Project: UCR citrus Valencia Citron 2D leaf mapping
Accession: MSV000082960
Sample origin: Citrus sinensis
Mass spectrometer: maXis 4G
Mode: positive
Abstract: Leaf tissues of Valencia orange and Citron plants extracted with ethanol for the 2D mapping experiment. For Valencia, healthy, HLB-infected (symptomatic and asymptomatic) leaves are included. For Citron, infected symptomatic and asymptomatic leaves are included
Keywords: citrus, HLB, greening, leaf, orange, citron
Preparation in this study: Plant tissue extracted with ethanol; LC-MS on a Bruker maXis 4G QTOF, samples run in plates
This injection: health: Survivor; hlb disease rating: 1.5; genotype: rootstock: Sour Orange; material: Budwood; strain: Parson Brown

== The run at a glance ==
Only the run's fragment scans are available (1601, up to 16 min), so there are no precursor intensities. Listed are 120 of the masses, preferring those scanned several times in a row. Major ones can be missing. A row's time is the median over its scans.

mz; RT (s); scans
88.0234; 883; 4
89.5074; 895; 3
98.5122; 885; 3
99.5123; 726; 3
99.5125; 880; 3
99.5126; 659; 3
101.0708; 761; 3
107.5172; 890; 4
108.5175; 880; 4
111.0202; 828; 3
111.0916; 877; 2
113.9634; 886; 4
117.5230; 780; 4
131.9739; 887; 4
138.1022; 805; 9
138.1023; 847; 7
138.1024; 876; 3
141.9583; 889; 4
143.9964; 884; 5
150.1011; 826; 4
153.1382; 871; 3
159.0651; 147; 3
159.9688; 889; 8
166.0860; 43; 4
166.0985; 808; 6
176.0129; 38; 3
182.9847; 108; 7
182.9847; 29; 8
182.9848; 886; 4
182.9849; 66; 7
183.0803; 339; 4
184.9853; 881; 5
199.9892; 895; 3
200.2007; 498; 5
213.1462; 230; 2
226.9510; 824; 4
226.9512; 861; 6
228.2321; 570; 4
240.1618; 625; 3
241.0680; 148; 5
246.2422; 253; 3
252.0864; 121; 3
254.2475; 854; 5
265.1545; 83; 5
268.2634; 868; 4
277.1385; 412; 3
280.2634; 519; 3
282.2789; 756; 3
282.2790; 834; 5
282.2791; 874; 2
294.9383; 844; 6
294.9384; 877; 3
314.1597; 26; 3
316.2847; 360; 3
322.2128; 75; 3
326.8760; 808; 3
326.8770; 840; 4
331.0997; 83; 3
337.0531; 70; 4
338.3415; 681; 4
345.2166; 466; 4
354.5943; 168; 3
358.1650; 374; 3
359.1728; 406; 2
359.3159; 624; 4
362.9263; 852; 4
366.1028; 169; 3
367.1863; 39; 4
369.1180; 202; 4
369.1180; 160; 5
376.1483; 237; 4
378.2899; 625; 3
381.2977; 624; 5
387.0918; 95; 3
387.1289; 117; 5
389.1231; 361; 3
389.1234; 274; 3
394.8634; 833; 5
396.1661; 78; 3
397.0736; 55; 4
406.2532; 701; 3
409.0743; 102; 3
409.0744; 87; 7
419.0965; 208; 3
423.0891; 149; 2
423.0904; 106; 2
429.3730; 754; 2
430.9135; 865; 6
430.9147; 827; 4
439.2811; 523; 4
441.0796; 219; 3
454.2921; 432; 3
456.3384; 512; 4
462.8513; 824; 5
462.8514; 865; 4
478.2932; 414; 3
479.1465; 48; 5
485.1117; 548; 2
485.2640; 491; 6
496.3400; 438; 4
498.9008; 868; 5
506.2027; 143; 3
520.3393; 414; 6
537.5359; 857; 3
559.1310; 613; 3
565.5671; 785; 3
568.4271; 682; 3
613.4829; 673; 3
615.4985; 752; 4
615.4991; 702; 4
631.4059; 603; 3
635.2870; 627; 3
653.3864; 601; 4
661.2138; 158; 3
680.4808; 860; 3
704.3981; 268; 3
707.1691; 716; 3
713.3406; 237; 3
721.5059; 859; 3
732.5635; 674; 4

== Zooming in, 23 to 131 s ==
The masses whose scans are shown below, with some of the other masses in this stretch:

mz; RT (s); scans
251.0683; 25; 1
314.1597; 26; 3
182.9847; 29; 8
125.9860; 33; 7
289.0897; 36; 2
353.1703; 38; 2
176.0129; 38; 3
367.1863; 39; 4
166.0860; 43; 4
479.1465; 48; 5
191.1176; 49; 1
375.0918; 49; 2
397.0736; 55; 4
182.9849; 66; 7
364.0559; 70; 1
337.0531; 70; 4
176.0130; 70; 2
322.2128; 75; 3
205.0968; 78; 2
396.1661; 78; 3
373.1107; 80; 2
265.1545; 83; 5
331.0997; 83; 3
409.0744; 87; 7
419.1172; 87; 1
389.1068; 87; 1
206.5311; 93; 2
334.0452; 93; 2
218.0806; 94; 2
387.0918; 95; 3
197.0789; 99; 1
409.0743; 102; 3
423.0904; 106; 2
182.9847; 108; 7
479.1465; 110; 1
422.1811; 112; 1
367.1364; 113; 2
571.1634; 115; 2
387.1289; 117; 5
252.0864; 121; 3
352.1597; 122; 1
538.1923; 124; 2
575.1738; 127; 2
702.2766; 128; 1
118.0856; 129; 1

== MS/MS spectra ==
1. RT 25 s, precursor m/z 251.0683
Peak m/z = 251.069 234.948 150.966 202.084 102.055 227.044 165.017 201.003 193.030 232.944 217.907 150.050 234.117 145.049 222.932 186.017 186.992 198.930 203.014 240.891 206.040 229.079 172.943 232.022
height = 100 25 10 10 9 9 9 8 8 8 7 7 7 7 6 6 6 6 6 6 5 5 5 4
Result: Composition C14H12NaO3+; not identified further. Another ion of the same compound would help confirm this.

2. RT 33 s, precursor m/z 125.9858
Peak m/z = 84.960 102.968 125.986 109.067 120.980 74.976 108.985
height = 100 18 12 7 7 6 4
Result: Likely calcium adduct ion: CaC3H4NO2+.

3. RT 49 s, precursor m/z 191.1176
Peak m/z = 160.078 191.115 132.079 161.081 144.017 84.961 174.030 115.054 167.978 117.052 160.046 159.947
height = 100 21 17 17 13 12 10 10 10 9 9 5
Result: Composition C11H15N2O+; not identified further. A better scan would help confirm this. Some main peaks are unassigned, so the spectrum may be mixed.

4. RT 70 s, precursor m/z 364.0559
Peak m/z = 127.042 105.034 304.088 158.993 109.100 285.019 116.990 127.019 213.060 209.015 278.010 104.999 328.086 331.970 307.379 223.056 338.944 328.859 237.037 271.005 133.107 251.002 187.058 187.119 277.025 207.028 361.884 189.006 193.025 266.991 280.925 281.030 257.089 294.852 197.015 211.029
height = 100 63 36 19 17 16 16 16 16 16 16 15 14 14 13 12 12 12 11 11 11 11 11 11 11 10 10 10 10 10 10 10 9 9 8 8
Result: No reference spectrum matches. Formula: undetermined.

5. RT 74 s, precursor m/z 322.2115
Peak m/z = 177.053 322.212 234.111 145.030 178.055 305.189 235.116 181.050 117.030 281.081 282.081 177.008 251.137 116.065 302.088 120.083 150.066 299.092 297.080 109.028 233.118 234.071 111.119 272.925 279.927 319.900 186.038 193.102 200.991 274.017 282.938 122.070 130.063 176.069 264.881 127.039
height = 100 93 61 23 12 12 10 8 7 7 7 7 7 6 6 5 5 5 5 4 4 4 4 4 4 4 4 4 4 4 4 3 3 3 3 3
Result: C17H28N3O3+; most likely C17H27N3O3 as [M+H]+. No structure assigned. A better scan would help confirm this.
Structure candidates for C17H27N3O3 [M+H]+, most likely first: COc1cc(C=CC(=O)NCCCCNCCCN)ccc1O (17%); COc1cc(C=CC(=O)NCCCNCCCCN)ccc1O (in silico) (10%); other (73%)
Assigned peaks: 322.212: C17H28N3O3+ (precursor); 305.189: C17H25N2O3+; 251.137: C13H19N2O3+; 234.111: C13H16NO3+; 233.118: C14H17O3+; 150.066: C7H8N3O+; 117.030: C3H5N2O3+; 109.028: C6H5O2+

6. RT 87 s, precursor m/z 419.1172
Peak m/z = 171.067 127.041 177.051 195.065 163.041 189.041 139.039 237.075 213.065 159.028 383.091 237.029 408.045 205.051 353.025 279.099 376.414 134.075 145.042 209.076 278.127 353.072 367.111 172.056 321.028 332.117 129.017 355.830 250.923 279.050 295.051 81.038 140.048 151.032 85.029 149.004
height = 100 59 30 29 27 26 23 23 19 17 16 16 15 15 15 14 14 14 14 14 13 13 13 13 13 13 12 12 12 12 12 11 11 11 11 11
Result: Tentative composition C17H23O12+. A better scan would help confirm this. Some main peaks are unassigned, so the spectrum may be mixed.

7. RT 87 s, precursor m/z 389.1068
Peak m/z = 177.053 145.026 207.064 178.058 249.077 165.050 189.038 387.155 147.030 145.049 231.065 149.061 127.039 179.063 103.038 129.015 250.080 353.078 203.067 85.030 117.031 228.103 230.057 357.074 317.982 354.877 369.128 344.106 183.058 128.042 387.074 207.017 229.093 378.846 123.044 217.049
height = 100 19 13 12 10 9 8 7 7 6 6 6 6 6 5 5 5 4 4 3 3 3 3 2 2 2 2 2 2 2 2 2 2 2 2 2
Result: Tentative composition C16H21O11+.
Assigned peaks: 249.077: C13H13O5+; 231.065: C13H11O4+; 207.064: C11H11O4+; 189.038: C7H9O6+; 177.053: C10H9O3+; 149.061: C9H9O2+; 147.030: C5H7O5+; 145.049: C6H9O4+; 127.039: C6H7O3+; 103.038: C4H7O3+

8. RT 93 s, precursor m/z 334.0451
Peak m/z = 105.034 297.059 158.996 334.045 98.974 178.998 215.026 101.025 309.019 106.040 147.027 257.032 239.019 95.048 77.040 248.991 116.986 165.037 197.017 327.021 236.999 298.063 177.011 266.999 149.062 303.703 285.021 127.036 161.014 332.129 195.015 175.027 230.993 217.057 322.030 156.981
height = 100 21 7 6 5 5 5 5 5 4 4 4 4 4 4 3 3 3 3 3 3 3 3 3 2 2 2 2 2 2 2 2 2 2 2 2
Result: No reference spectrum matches. Formula: undetermined.

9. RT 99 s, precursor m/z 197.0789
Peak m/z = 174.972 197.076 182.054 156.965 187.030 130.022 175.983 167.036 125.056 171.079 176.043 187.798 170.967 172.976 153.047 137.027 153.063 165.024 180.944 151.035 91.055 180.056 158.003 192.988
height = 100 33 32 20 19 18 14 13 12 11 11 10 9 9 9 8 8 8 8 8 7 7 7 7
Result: Tentative composition C10H13O4+. A better scan would help confirm this. Some main peaks are unassigned, so the spectrum may be mixed.

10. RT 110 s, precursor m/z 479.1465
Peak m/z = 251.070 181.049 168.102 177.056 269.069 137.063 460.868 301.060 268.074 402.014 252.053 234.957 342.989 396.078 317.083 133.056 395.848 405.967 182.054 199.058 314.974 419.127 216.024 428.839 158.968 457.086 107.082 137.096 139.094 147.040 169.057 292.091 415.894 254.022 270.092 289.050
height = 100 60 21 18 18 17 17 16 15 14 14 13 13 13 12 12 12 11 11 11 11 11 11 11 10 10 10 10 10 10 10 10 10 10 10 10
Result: Tentative composition C28H24NaO6+. A better scan would help confirm this.
Assigned peaks: 317.083: C20H13O4+; 199.058: C7H12NaO5+; 181.049: C9H9O4+; 177.056: C10H9O3+; 147.040: C7H8NaO2+; 137.096: C9H13O+

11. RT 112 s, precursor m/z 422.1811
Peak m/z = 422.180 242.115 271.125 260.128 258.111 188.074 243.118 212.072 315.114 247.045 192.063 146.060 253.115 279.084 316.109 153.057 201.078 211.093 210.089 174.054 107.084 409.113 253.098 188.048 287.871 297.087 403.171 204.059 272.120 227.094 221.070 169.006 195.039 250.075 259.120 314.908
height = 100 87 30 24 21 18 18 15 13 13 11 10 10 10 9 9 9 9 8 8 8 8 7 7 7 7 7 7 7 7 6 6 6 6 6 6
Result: C21H28NO8+; most likely C21H27NO8 as [M+H]+. No structure assigned. A better scan would help confirm this.
Assigned peaks: 422.180: C21H28NO8+ (precursor); 279.084: C14H15O6+; 260.128: C15H18NO3+; 258.111: C15H16NO3+; 247.045: C9H11O8+; 242.115: C15H16NO2+; 212.072: C13H10NO2+; 210.089: C14H12NO+; 174.054: C10H8NO2+; 146.060: C9H8NO+; 107.084: C8H11+

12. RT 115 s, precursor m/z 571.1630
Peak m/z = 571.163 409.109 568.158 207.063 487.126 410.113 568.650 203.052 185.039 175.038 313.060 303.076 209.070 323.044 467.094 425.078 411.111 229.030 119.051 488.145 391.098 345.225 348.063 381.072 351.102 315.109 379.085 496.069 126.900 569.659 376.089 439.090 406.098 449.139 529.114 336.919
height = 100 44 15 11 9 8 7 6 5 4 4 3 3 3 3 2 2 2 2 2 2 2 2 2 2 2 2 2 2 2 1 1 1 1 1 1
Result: Tentatively Sibiricose A1, COc1cc(C=CC(=O)OCC2OC(OC3(CO)OC(CO)C(O)C3O)C(O)C(O)C2O)cc(OC)c1O or a related isomer (C23H32O15, [M+Na]+).
Assigned peaks: 571.163: C23H32NaO15+ (precursor); 409.109: C17H22NaO10+; 391.098: C17H20NaO9+; 203.052: C6H12NaO6+; 175.038: C10H7O3+

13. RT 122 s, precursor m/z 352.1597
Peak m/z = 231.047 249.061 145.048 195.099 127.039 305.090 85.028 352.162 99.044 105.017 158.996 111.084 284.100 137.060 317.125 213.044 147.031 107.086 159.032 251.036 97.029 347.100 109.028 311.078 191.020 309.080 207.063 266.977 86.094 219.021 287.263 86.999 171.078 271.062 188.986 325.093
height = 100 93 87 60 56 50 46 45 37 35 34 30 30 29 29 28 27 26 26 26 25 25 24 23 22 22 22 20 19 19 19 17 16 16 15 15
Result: Composition C14H26NO9+; not identified further. A better scan would help confirm this.

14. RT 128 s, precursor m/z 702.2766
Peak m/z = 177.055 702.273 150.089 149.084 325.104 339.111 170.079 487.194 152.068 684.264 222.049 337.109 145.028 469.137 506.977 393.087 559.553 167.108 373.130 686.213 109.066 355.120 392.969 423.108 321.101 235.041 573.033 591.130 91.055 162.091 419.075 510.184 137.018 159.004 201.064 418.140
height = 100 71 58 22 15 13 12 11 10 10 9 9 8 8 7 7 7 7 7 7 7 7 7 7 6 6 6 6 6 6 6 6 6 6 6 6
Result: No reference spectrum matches. Formula: undetermined. Low-mass fragments fit 109.066 C7H9O+, 91.055 C7H7+.

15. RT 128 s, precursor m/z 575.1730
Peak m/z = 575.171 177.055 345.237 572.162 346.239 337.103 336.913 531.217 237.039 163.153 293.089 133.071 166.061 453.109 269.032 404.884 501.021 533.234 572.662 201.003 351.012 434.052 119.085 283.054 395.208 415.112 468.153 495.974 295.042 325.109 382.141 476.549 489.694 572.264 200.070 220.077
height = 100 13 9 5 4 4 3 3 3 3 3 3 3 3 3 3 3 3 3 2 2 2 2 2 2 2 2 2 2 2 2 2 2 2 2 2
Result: Tentative composition C26H32NaO13+. Another ion of the same compound would help confirm this.

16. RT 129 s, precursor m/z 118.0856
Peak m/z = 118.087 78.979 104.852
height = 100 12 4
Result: Composition C5H12NO2+; not identified further. A better scan would help confirm this.

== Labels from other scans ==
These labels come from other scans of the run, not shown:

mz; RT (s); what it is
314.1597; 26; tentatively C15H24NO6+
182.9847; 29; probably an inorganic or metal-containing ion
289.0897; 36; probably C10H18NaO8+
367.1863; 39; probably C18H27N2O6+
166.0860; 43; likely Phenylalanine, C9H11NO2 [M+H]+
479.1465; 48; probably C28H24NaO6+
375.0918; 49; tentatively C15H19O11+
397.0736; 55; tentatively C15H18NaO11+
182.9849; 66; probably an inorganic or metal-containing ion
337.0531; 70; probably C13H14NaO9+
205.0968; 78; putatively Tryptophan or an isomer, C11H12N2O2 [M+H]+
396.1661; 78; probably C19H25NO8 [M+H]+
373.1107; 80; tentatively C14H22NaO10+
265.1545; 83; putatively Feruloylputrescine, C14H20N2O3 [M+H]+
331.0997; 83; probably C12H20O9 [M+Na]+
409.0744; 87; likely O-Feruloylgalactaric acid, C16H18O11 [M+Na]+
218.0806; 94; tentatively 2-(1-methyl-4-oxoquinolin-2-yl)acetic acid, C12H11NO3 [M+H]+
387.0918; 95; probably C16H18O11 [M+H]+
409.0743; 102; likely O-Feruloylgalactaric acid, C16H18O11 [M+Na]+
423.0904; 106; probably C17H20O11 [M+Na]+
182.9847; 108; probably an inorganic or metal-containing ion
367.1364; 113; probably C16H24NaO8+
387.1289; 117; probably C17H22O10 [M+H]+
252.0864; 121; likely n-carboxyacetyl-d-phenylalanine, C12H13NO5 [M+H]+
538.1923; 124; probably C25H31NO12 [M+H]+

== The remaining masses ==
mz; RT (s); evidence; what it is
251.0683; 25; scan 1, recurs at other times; probably C14H12NaO3+ (perhaps background, or a peak's tail)
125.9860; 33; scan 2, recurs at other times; probably a calcium adduct ion (perhaps background, or a peak's tail)
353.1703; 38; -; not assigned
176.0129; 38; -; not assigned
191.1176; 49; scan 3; probably C11H15N2O+ (the spectrum may be mixed)
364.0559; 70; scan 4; not assigned
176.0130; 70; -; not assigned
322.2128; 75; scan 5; probably C17H27N3O3 [M+H]+
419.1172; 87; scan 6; tentatively C17H23O12+ (the spectrum may be mixed)
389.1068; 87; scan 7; tentatively C16H21O11+
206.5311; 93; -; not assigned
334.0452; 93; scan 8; not assigned
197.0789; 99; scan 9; tentatively C10H13O4+ (the spectrum may be mixed)
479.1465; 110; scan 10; tentatively C28H24NaO6+
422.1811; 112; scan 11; probably C21H27NO8 [M+H]+
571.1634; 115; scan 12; tentatively Sibiricose A1 or an isomer, C23H32O15 [M+Na]+
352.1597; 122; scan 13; probably C14H26NO9+
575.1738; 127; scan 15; tentatively C26H32NaO13+
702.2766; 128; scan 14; not assigned
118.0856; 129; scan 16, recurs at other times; probably C5H12NO2+ (perhaps background, or a peak's tail)